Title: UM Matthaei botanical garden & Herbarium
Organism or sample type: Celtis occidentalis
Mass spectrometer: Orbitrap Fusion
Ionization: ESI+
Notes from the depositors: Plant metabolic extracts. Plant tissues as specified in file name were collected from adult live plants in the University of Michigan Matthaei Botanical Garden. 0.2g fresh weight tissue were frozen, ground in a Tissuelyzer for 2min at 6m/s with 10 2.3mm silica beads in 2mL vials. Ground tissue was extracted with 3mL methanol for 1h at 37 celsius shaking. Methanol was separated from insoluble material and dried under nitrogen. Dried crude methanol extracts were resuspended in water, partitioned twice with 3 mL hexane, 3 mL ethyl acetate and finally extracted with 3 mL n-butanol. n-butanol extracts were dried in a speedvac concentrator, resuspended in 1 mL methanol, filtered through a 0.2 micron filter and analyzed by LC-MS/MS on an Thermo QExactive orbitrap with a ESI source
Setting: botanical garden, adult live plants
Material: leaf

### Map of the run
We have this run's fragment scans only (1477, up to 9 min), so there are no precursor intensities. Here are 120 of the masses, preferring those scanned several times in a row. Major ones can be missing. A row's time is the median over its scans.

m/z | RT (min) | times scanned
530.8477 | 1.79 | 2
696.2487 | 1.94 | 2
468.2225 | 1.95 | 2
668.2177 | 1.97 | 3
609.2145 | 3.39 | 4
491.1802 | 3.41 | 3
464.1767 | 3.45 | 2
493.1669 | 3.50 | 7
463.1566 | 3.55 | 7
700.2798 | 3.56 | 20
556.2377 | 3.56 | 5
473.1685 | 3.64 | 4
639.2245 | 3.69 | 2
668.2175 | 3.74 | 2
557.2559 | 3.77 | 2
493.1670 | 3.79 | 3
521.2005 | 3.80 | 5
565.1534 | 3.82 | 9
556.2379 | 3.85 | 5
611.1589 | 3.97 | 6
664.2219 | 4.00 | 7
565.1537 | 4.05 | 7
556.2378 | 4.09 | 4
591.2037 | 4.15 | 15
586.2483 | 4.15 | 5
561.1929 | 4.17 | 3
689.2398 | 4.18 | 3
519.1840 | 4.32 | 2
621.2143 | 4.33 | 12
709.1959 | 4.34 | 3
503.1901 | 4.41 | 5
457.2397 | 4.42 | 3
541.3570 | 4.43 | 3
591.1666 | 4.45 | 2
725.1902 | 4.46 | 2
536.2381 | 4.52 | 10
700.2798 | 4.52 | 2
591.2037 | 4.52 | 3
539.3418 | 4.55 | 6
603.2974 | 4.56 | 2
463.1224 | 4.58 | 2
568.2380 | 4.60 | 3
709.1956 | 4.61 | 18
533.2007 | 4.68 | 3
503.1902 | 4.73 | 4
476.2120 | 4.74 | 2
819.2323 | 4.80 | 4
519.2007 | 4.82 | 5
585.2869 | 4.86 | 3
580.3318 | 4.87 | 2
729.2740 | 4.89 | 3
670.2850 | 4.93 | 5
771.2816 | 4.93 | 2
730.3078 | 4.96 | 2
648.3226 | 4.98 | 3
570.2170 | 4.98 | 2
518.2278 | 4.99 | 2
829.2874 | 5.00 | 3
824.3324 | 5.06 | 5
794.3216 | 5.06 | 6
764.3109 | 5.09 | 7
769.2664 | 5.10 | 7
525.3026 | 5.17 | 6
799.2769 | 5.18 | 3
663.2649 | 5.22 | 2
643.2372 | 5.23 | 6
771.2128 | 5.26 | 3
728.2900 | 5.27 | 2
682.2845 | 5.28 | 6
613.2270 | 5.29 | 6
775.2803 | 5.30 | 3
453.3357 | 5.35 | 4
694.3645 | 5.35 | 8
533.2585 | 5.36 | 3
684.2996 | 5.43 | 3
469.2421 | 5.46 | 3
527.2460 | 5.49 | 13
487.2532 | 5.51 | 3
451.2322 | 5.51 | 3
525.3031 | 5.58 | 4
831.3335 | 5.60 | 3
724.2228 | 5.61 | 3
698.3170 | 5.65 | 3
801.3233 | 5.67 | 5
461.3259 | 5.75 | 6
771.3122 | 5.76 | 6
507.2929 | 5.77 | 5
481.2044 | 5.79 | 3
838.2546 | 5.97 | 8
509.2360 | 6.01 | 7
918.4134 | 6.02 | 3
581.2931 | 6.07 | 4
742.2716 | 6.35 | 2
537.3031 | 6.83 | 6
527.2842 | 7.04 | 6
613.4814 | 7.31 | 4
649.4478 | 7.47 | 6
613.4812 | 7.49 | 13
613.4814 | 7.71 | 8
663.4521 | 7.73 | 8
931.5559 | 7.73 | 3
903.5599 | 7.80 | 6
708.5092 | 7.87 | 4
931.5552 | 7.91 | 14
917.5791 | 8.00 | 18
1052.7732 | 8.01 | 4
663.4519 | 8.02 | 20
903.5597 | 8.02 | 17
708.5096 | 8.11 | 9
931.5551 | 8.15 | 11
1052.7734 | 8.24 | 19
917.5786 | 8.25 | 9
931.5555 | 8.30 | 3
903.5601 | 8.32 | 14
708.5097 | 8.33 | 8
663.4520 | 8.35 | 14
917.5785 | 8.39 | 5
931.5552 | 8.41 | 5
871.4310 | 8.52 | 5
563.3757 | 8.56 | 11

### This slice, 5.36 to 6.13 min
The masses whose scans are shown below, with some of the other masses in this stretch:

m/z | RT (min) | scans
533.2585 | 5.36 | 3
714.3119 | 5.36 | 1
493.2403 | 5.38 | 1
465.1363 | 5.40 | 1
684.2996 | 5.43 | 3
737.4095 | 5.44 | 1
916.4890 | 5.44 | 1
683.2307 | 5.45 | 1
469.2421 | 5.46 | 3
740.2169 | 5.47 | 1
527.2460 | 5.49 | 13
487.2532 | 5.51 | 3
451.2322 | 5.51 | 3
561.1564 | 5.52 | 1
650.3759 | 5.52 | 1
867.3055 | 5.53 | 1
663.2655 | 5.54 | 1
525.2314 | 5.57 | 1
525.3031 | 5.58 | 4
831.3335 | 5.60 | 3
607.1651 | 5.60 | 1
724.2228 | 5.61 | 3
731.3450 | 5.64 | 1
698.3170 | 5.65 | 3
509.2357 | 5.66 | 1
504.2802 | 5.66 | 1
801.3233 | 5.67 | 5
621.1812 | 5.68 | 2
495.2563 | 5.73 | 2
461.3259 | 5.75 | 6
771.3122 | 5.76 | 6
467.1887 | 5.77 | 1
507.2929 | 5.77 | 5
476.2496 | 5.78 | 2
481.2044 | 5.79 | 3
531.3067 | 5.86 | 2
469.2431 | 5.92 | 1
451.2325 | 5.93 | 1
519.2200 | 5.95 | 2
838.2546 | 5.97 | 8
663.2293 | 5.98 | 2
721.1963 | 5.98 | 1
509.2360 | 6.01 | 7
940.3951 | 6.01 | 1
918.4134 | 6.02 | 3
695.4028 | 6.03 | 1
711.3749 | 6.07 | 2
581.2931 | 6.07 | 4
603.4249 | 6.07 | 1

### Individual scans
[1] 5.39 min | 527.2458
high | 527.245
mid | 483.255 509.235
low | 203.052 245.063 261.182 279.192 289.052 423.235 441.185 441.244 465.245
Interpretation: C24H40NaO11+; most likely C24H40O11 as [M+Na]+. No structure assigned.
Peaks: 245.063 C8H14NaO7+ | 261.182 C15H26NaO2+ | 279.192 C15H28NaO3+ | 289.052 C9H14NaO9+ | 423.235 C21H36NaO7+ | 441.244 C21H38NaO8+ (C3H2O3 lost) | 465.245 C23H38NaO8+ (CH2O3 lost) | 483.255 C23H40NaO9+ (CO2 lost) | 509.235 C24H38NaO10+ (H2O lost) | 527.245 C24H40NaO11+ precursor

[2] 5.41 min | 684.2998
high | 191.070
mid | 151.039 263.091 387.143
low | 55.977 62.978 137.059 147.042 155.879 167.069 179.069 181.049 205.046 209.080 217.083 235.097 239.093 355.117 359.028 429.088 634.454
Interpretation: Ranked ion formulas (unconfirmed): C34H47NNaO12+, score 0.10. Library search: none.

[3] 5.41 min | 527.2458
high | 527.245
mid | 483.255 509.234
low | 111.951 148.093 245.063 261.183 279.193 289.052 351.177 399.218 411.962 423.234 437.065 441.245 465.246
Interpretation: C24H40NaO11+; most likely C24H40O11 as [M+Na]+. No structure assigned.
Peaks: 245.063 C8H14NaO7+ | 261.183 C15H26NaO2+ | 279.193 C15H28NaO3+ | 289.052 C9H14NaO9+ | 351.177 C17H28NaO6+ | 423.234 C21H36NaO7+ | 441.245 C21H38NaO8+ (C3H2O3 lost) | 465.246 C23H38NaO8+ (CH2O3 lost) | 483.255 C23H40NaO9+ (CO2 lost) | 509.234 C24H38NaO10+ (H2O lost) | 527.245 C24H40NaO11+ precursor

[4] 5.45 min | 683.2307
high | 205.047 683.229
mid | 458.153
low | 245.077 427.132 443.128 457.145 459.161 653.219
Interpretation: Ranked ion formulas (unconfirmed): C30H39N2O16+, score 0.30. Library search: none.

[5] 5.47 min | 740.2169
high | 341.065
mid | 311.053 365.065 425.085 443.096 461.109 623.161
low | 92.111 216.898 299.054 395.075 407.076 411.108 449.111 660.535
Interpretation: Ranked ion formulas (unconfirmed): C34H39NNaO16+, score 0.10. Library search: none.

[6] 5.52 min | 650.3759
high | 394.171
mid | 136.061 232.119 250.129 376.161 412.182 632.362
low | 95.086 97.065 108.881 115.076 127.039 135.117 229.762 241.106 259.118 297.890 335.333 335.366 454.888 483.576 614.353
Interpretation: By mass alone: 97.065 C6H9O+, 95.086 C7H11+. No confident formula. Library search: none.

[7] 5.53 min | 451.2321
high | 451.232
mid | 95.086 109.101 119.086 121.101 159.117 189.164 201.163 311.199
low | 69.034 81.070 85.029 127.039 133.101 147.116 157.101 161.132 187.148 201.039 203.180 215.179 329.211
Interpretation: Best ion formula, uncertain: C24H35O8+.
Peaks: 69.034 C4H5O+ | 81.070 C6H9+ | 85.029 C4H5O2+ | 95.086 C7H11+ | 109.101 C8H13+ | 119.086 C9H11+ | 121.101 C9H13+ | 127.039 C6H7O3+ | 133.101 C10H13+ | 147.116 C11H15+ | 157.101 C12H13+ | 159.117 C12H15+ | 161.132 C12H17+ | 187.148 C14H19+ | 189.164 C14H21+ | 201.039 C8H9O6+ | 201.163 C15H21+ | 203.180 C15H23+ | 215.179 C16H23+ | 311.199 C21H27O2+ | 329.211 C21H29O3+ | 451.232 C24H35O8+ precursor

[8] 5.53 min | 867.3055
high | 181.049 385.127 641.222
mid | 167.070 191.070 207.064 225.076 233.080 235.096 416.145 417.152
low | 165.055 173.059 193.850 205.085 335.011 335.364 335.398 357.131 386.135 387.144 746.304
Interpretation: C44H51O18+; most likely C44H50O18 as [M+H]+. No structure assigned.
Possible structures for C44H50O18 [M+H]+ (probability): 0.13 COc1cc(C(=O)C(CO)Oc2c(OC)cc(C3OCC4C(c5cc(OC)c(OC(CO)C(=O)c6cc(OC)c(O)c(OC)c6)c(OC)c5)OCC34)cc2OC)cc(OC)c1O (in silico) | 0.87 not listed
Peaks: 165.055 C9H9O3+ | 167.070 C9H11O3+ | 173.059 C11H9O2+ | 181.049 C9H9O4+ | 191.070 C11H11O3+ | 205.085 C12H13O3+ | 225.076 C11H13O5+ | 233.080 C13H13O4+ | 235.096 C13H15O4+ | 385.127 C21H21O7+ | 387.144 C21H23O7+ | 416.145 C22H24O8+• | 641.222 C33H37O13+

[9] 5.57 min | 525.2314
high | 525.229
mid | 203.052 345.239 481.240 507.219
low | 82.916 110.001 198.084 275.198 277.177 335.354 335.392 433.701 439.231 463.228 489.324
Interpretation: C24H38NaO11+; most likely C24H38O11 as [M+Na]+. No structure assigned. This scan alone may not settle the call.
Peaks: 203.052 C6H12NaO6+ | 275.198 C16H28NaO2+ | 277.177 C15H26NaO3+ | 345.239 C20H34NaO3+ | 439.231 C21H36NaO8+ (C3H2O3 lost) | 481.240 C23H38NaO9+ (CO2 lost) | 507.219 C24H36NaO10+ (H2O lost) | 525.229 C24H38NaO11+ precursor

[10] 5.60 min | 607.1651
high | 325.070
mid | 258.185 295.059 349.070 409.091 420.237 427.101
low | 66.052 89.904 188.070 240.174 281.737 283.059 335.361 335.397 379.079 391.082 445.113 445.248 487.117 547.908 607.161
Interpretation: C28H31O15+; most likely C28H30O15 as [M+H]+. No structure assigned. Likely class: Flavonoids. This scan alone may not settle the call.
Peaks: 283.059 C16H11O5+ | 295.059 C17H11O5+ | 325.070 C18H13O6+ | 349.070 C20H13O6+ | 409.091 C22H17O8+ | 427.101 C22H19O9+ | 445.113 C22H21O10+ | 607.161 C28H31O15+ precursor

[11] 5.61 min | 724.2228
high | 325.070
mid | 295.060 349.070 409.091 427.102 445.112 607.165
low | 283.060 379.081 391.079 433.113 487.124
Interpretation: Best ion formula, uncertain: C36H38NO15+.
Peaks: 283.060 C16H11O5+ | 295.060 C17H11O5+ | 325.070 C18H13O6+ | 349.070 C20H13O6+ | 379.081 C21H15O7+ | 409.091 C22H17O8+ | 427.102 C22H19O9+ | 433.113 C21H21O10+ | 445.112 C22H21O10+ | 487.124 C24H23O11+ | 607.165 C28H31O15+

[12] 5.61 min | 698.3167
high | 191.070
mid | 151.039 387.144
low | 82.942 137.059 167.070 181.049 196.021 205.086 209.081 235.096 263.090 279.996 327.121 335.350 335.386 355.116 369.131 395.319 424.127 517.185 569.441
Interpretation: C37H48NO12+; most likely C37H44O12 as [M+NH4]+. No structure assigned. Likely class: Furanoid lignans.
Peaks: 137.059 C8H9O2+ | 151.039 C8H7O3+ | 167.070 C9H11O3+ | 181.049 C9H9O4+ | 191.070 C11H11O3+ | 205.086 C12H13O3+ | 209.081 C11H13O4+ | 355.116 C20H19O6+ | 387.144 C21H23O7+

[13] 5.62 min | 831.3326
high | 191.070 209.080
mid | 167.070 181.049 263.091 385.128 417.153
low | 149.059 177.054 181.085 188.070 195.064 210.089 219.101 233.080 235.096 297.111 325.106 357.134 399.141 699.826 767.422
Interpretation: Best ion formula, uncertain: C41H50N4NaO13+. The selected precursor is its M+2 isotope peak.

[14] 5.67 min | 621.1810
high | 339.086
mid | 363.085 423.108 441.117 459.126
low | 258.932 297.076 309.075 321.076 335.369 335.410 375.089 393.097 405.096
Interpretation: C29H33O15+; most likely C29H32O15 as [M+H]+. No structure assigned.
Peaks: 297.076 C17H13O5+ | 309.075 C18H13O5+ | 321.076 C19H13O5+ | 339.086 C19H15O6+ | 363.085 C21H15O6+ | 393.097 C22H17O7+ | 423.108 C23H19O8+ | 441.117 C23H21O9+

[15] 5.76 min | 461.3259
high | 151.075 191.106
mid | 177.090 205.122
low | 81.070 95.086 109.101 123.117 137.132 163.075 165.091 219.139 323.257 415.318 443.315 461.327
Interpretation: The ion is C28H45O5+.
Peaks: 151.075 C9H11O2+ | 165.091 C10H13O2+ | 177.090 C11H13O2+ | 191.106 C12H15O2+ | 205.122 C13H17O2+ | 461.327 C28H45O5+ precursor

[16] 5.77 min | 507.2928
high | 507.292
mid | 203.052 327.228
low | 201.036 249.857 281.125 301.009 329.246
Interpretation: C26H44NaO8+; most likely C26H44O8 as [M+Na]+. No structure assigned. Likely class: Prenol lipids.
Peaks: 201.036 C6H10NaO6+ | 203.052 C6H12NaO6+ | 327.228 C20H32NaO2+ | 329.246 C20H34NaO2+ | 507.292 C26H44NaO8+ precursor

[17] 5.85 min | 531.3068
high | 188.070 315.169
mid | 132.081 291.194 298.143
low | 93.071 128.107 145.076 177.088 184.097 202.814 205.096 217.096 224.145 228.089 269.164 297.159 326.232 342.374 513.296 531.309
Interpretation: Best formula C29H42N2O7 as [M+H]+; not identified further.
Peaks: 128.107 C7H14NO+ | 132.081 C9H10N+ | 145.076 C9H9N2+ | 177.088 C6H13N2O4+ | 184.097 C9H14NO3+ | 188.070 C11H10NO2+ | 205.096 C11H13N2O2+ | 217.096 C12H13N2O2+ | 224.145 C16H18N+ | 228.089 C13H12N2O2+• | 269.164 C17H21N2O+ | 297.159 C18H21N2O2+ | 298.143 C18H20NO3+ | 315.169 C18H23N2O3+ | 326.232 C18H32NO4+ | 513.296 C29H41N2O6+ (H2O lost) | 531.309 C29H43N2O7+ precursor

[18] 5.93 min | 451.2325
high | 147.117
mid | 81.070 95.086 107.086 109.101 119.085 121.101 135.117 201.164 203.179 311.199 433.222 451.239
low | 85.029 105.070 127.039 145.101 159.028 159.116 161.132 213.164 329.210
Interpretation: The ion is C24H35O8+. Likely class: Prenol lipids.
Peaks: 81.070 C6H9+ | 85.029 C4H5O2+ | 95.086 C7H11+ | 105.070 C8H9+ | 107.086 C8H11+ | 109.101 C8H13+ | 119.085 C9H11+ | 121.101 C9H13+ | 127.039 C6H7O3+ | 135.117 C10H15+ | 145.101 C11H13+ | 147.117 C11H15+ | 159.028 C6H7O5+ | 161.132 C12H17+ | 201.164 C15H21+ | 203.179 C15H23+ | 213.164 C16H21+ | 311.199 C21H27O2+ | 433.222 C24H33O7+ (H2O lost)

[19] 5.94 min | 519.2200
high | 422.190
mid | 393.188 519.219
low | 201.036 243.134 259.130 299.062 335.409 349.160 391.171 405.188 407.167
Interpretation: Best ion formula, uncertain: C25H36NaO10+. This scan alone may not settle the call.
Peaks: 259.130 C14H20NaO3+ | 393.188 C19H30NaO7+ | 405.188 C20H30NaO7+ | 407.167 C19H28NaO8+ | 422.190 C20H31NaO8+• | 519.219 C25H36NaO10+ precursor

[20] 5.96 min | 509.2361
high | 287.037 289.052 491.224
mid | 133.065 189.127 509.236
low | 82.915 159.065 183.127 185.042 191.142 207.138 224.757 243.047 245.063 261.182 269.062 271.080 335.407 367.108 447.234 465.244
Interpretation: C24H38NaO10+; most likely C24H38O10 as [M+Na]+. No structure assigned. This scan alone may not settle the call.
Peaks: 133.065 C9H9O+ | 159.065 C7H11O4+ | 189.127 C13H17O+ | 191.142 C13H19O+ | 207.138 C13H19O2+ | 243.047 C8H12NaO7+ | 245.063 C8H14NaO7+ | 261.182 C15H26NaO2+ | 271.080 C10H16NaO7+ | 287.037 C9H12NaO9+ | 289.052 C9H14NaO9+ | 447.234 C23H36NaO7+ (CH2O3 lost) | 465.244 C23H38NaO8+ (CO2 lost) | 491.224 C24H36NaO9+ (H2O lost) | 509.236 C24H38NaO10+ precursor

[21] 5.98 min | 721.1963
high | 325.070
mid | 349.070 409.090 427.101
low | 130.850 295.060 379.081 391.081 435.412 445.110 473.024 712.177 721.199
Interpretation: Ranked ion formulas (unconfirmed): C31H38NaO18+, score 0.32; C26H42O21P+, score 0.20. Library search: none.

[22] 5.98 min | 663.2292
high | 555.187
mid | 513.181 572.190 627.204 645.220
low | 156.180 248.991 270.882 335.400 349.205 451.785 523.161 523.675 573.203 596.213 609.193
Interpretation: The ion is C32H39O15+. This scan alone may not settle the call.
Peaks: 513.181 C20H33O15+ | 555.187 C29H31O11+ | 572.190 C29H32O12+• | 645.220 C32H37O14+ (H2O lost)

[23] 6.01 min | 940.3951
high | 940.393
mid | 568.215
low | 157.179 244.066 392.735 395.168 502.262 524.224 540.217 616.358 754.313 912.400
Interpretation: Best ion formula, uncertain: C48H55N9NaO10+. This ion alone may not settle the call.
Peaks: 912.400 C47H55N9NaO9+ (CO lost) | 940.393 C48H55N9NaO10+ precursor

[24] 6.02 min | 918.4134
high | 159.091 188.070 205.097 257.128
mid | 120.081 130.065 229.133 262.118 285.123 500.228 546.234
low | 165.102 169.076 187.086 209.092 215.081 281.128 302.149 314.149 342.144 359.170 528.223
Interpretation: C48H56N9O10+; most likely C48H55N9O10 as [M+H]+. No structure assigned.
Peaks: 120.081 C8H10N+ | 130.065 C9H8N+ | 159.091 C10H11N2+ | 165.102 C9H13N2O+ | 169.076 C11H9N2+ | 187.086 C11H11N2O+ | 188.070 C11H10NO2+ | 205.097 C11H13N2O2+ | 209.092 C10H13N2O3+ | 215.081 C12H11N2O2+ | 229.133 C14H17N2O+ | 257.128 C15H17N2O2+ | 262.118 C13H16N3O3+ | 281.128 C17H17N2O2+ | 285.123 C16H17N2O3+ | 302.149 C16H20N3O3+ | 314.149 C17H20N3O3+

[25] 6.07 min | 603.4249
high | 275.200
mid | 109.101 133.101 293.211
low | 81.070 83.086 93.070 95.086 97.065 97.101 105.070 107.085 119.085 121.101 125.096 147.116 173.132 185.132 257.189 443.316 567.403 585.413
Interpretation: Best ion formula, uncertain: C36H59O7+.
Peaks: 81.070 C6H9+ | 83.086 C6H11+ | 93.070 C7H9+ | 95.086 C7H11+ | 97.065 C6H9O+ | 97.101 C7H13+ | 105.070 C8H9+ | 107.085 C8H11+ | 109.101 C8H13+ | 119.085 C9H11+ | 121.101 C9H13+ | 125.096 C8H13O+ | 133.101 C10H13+ | 147.116 C11H15+ | 173.132 C13H17+ | 185.132 C14H17+ | 257.189 C18H25O+ | 275.200 C18H27O2+ | 293.211 C18H29O3+ | 443.316 C28H43O4+ | 567.403 C36H55O5+ (2 H2O lost) | 585.413 C36H57O6+ (H2O lost)

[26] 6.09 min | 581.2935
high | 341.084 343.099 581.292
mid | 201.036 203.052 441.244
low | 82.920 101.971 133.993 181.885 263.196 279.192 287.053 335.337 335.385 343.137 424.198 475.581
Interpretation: C28H46NaO11+; most likely C28H46O11 as [M+Na]+. No structure assigned.
Peaks: 201.036 C6H10NaO6+ | 203.052 C6H12NaO6+ | 279.192 C15H28NaO3+ | 341.084 C13H18NaO9+ | 343.099 C13H20NaO9+ | 343.137 C14H24NaO8+ | 441.244 C21H38NaO8+ | 581.292 C28H46NaO11+ precursor

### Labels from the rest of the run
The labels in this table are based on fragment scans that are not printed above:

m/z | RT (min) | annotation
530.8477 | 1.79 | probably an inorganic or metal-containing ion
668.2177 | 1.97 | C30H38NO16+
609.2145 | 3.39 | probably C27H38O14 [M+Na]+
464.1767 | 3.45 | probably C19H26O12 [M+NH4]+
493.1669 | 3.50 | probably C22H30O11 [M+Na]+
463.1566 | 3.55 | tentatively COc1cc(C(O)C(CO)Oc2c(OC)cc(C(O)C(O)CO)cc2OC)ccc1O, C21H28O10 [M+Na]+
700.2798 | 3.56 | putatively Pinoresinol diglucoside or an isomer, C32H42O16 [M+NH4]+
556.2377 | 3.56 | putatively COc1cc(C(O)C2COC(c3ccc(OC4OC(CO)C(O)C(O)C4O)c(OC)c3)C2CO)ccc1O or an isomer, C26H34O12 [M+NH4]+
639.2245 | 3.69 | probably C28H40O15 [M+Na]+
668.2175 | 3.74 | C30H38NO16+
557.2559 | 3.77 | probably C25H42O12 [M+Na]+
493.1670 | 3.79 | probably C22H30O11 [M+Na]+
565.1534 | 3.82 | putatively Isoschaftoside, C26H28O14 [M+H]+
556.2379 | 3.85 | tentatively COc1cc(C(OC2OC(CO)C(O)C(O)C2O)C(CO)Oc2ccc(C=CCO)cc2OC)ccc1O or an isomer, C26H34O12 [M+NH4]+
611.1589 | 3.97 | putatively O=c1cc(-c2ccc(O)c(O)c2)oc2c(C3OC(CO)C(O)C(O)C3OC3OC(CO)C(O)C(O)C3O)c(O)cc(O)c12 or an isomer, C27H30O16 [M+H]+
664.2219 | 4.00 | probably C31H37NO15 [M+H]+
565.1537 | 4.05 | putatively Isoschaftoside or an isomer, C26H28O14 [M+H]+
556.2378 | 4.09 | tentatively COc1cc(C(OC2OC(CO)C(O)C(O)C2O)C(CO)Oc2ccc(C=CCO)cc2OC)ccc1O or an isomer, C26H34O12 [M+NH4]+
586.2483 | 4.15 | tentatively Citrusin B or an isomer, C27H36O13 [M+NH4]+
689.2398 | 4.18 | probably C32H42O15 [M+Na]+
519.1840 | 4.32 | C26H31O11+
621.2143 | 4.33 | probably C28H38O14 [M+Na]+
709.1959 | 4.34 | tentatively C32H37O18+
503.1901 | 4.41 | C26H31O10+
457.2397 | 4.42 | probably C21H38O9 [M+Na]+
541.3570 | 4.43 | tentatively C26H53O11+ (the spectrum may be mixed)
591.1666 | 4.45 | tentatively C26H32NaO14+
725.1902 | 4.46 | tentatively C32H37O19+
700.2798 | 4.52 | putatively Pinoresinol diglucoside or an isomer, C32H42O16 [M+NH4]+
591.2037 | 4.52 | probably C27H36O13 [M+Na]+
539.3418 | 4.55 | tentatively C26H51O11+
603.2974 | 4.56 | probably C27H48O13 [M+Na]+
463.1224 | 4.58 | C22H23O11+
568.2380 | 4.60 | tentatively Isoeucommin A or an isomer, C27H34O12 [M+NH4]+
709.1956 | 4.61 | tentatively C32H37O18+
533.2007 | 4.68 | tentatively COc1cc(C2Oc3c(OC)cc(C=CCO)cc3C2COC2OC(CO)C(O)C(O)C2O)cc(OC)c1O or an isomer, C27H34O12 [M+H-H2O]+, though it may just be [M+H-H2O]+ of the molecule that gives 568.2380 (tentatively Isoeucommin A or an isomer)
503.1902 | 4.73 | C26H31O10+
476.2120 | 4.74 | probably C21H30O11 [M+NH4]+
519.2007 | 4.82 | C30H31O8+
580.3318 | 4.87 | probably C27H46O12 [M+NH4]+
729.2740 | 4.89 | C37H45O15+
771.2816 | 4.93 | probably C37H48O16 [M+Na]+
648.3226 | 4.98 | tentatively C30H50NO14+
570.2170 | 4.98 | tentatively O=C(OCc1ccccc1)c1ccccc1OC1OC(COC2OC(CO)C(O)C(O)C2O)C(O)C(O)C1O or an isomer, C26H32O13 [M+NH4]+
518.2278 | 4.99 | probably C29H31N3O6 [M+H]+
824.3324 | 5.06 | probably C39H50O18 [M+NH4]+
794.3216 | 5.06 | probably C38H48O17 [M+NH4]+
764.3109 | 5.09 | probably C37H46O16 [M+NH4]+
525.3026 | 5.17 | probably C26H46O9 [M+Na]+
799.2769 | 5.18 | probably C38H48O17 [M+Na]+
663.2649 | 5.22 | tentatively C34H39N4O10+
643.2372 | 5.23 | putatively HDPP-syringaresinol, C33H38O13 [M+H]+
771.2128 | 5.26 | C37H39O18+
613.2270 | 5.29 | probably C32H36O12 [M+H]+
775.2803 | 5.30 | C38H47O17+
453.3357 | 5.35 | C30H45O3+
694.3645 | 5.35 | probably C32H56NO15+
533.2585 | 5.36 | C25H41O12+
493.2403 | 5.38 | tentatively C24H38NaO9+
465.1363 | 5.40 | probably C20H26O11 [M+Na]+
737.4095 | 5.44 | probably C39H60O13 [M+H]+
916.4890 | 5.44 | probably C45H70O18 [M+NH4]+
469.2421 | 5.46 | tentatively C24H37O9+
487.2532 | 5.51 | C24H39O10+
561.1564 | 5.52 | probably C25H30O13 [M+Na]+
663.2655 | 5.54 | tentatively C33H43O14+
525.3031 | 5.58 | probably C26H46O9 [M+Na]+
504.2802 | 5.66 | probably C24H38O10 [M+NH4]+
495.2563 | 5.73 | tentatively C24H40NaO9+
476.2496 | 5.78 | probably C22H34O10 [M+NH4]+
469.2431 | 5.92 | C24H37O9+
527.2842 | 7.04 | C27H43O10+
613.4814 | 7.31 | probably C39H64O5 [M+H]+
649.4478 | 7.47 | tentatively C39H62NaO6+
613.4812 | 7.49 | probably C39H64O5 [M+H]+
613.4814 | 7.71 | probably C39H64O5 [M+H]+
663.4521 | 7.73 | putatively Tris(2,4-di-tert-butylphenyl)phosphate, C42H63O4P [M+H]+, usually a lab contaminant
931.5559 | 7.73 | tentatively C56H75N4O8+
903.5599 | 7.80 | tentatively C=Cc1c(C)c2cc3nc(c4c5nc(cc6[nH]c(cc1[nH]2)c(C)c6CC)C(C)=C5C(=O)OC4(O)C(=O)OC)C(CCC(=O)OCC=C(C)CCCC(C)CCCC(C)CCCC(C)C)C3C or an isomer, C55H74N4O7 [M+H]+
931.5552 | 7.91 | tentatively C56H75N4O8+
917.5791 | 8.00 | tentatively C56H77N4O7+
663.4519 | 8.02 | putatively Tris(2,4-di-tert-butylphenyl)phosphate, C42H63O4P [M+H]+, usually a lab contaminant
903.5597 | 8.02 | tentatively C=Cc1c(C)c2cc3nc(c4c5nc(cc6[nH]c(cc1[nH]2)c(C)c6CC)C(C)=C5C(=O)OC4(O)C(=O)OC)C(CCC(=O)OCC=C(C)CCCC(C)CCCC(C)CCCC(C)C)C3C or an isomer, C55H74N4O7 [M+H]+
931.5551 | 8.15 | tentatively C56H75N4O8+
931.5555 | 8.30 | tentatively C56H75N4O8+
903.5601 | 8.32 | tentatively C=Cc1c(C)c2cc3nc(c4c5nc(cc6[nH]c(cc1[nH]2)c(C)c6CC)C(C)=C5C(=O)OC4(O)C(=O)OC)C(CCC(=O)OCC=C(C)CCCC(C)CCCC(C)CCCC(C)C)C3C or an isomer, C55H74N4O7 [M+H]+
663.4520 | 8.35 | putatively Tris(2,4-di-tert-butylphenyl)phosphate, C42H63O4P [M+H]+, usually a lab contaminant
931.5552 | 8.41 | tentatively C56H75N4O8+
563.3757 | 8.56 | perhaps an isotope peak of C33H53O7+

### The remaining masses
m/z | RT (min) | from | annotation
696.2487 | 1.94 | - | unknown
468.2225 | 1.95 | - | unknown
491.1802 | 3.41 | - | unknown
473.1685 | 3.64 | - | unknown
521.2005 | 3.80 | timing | probably [M+H-H2O]+ of the molecule that gives 556.2379 (C26H34O12)
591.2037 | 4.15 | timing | probably [M+Na]+ of the molecule that gives 586.2483 (tentatively Citrusin B or an isomer)
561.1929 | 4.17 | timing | probably [M+Na]+ of the molecule that gives 556.2378 (C26H34O12)
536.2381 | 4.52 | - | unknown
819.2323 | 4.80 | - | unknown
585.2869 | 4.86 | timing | probably [M+Na]+ of the molecule that gives 580.3318 (C27H46O12)
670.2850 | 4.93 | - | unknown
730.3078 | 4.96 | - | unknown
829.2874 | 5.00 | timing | probably [M+Na]+ of the molecule that gives 824.3324 (C39H50O18)
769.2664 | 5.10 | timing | probably [M+Na]+ of the molecule that gives 764.3109 (C37H46O16)
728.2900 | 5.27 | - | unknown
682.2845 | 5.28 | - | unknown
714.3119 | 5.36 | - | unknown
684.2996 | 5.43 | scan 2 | unknown
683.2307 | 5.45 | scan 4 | unknown
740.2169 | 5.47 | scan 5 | unknown
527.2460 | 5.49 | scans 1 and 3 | probably C24H40O11 [M+Na]+
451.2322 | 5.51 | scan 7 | tentatively C24H35O8+
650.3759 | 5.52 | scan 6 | unknown
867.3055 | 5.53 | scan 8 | probably C44H50O18 [M+H]+
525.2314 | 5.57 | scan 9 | probably C24H38O11 [M+Na]+
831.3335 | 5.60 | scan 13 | perhaps an isotope peak of C41H50N4NaO13+
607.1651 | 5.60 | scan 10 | probably C28H30O15 [M+H]+
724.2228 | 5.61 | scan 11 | tentatively C36H38NO15+
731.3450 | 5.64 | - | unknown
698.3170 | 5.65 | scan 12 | probably C37H44O12 [M+NH4]+
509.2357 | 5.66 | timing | probably [M+Na]+ of the molecule that gives 504.2802 (C24H38O10)
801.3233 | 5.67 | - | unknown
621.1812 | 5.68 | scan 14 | probably C29H32O15 [M+H]+
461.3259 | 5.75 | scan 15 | C28H45O5+
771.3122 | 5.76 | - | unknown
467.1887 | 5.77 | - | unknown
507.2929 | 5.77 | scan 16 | probably C26H44O8 [M+Na]+
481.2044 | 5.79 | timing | probably [M+Na]+ of the molecule that gives 476.2496 (C22H34O10)
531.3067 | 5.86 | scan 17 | probably C29H42N2O7 [M+H]+
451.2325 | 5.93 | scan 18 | C24H35O8+
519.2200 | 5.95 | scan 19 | tentatively C25H36NaO10+
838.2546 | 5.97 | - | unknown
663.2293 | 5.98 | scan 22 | probably C32H39O15+
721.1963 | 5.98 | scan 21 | unknown
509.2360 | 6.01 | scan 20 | probably C24H38O10 [M+Na]+
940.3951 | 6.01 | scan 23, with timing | probably [M+Na]+ of the molecule that gives 918.4134 (C48H55N9O10)
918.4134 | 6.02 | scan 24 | probably C48H55N9O10 [M+H]+
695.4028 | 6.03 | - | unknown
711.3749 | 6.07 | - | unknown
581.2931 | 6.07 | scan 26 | probably C28H46O11 [M+Na]+
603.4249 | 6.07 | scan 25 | tentatively C36H59O7+
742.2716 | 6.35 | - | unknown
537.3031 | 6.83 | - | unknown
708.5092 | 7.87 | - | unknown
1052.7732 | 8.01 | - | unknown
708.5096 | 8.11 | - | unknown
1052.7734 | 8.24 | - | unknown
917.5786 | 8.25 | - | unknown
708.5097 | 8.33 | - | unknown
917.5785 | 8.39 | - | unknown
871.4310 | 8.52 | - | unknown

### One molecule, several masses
- At 3.85 min, 2 masses probably come from one molecule, tentatively COc1cc(C(OC2OC(CO)C(O)C(O)C2O)C(CO)Oc2ccc(C=CCO)cc2OC)ccc1O or an isomer (C26H34O12): 556.2379 [M+NH4]+ and 521.2005 [M+H-H2O]+.
- At 4.09 min, 2 masses probably come from one molecule, tentatively COc1cc(C(OC2OC(CO)C(O)C(O)C2O)C(CO)Oc2ccc(C=CCO)cc2OC)ccc1O or an isomer (C26H34O12): 556.2378 [M+NH4]+ and 561.1929 [M+Na]+.
- At 4.15 min, 2 masses probably come from one molecule, tentatively Citrusin B or an isomer (C27H36O13): 586.2483 [M+NH4]+ and 591.2037 [M+Na]+.
- At 4.87 min, 2 masses probably come from one molecule, C27H46O12: 580.3318 [M+NH4]+ and 585.2869 [M+Na]+.
- At 5.06 min, 2 masses probably come from one molecule, C39H50O18: 824.3324 [M+NH4]+ and 829.2874 [M+Na]+.
- At 5.09 min, 2 masses probably come from one molecule, C37H46O16: 764.3109 [M+NH4]+ and 769.2664 [M+Na]+.
- At 5.66 min, 2 masses probably come from one molecule, C24H38O10: 504.2802 [M+NH4]+ and 509.2357 [M+Na]+.
- At 5.78 min, 2 masses probably come from one molecule, C22H34O10: 476.2496 [M+NH4]+ and 481.2044 [M+Na]+.
- At 6.02 min, 2 masses probably come from one molecule, C48H55N9O10: 918.4134 [M+H]+ and 940.3951 [M+Na]+.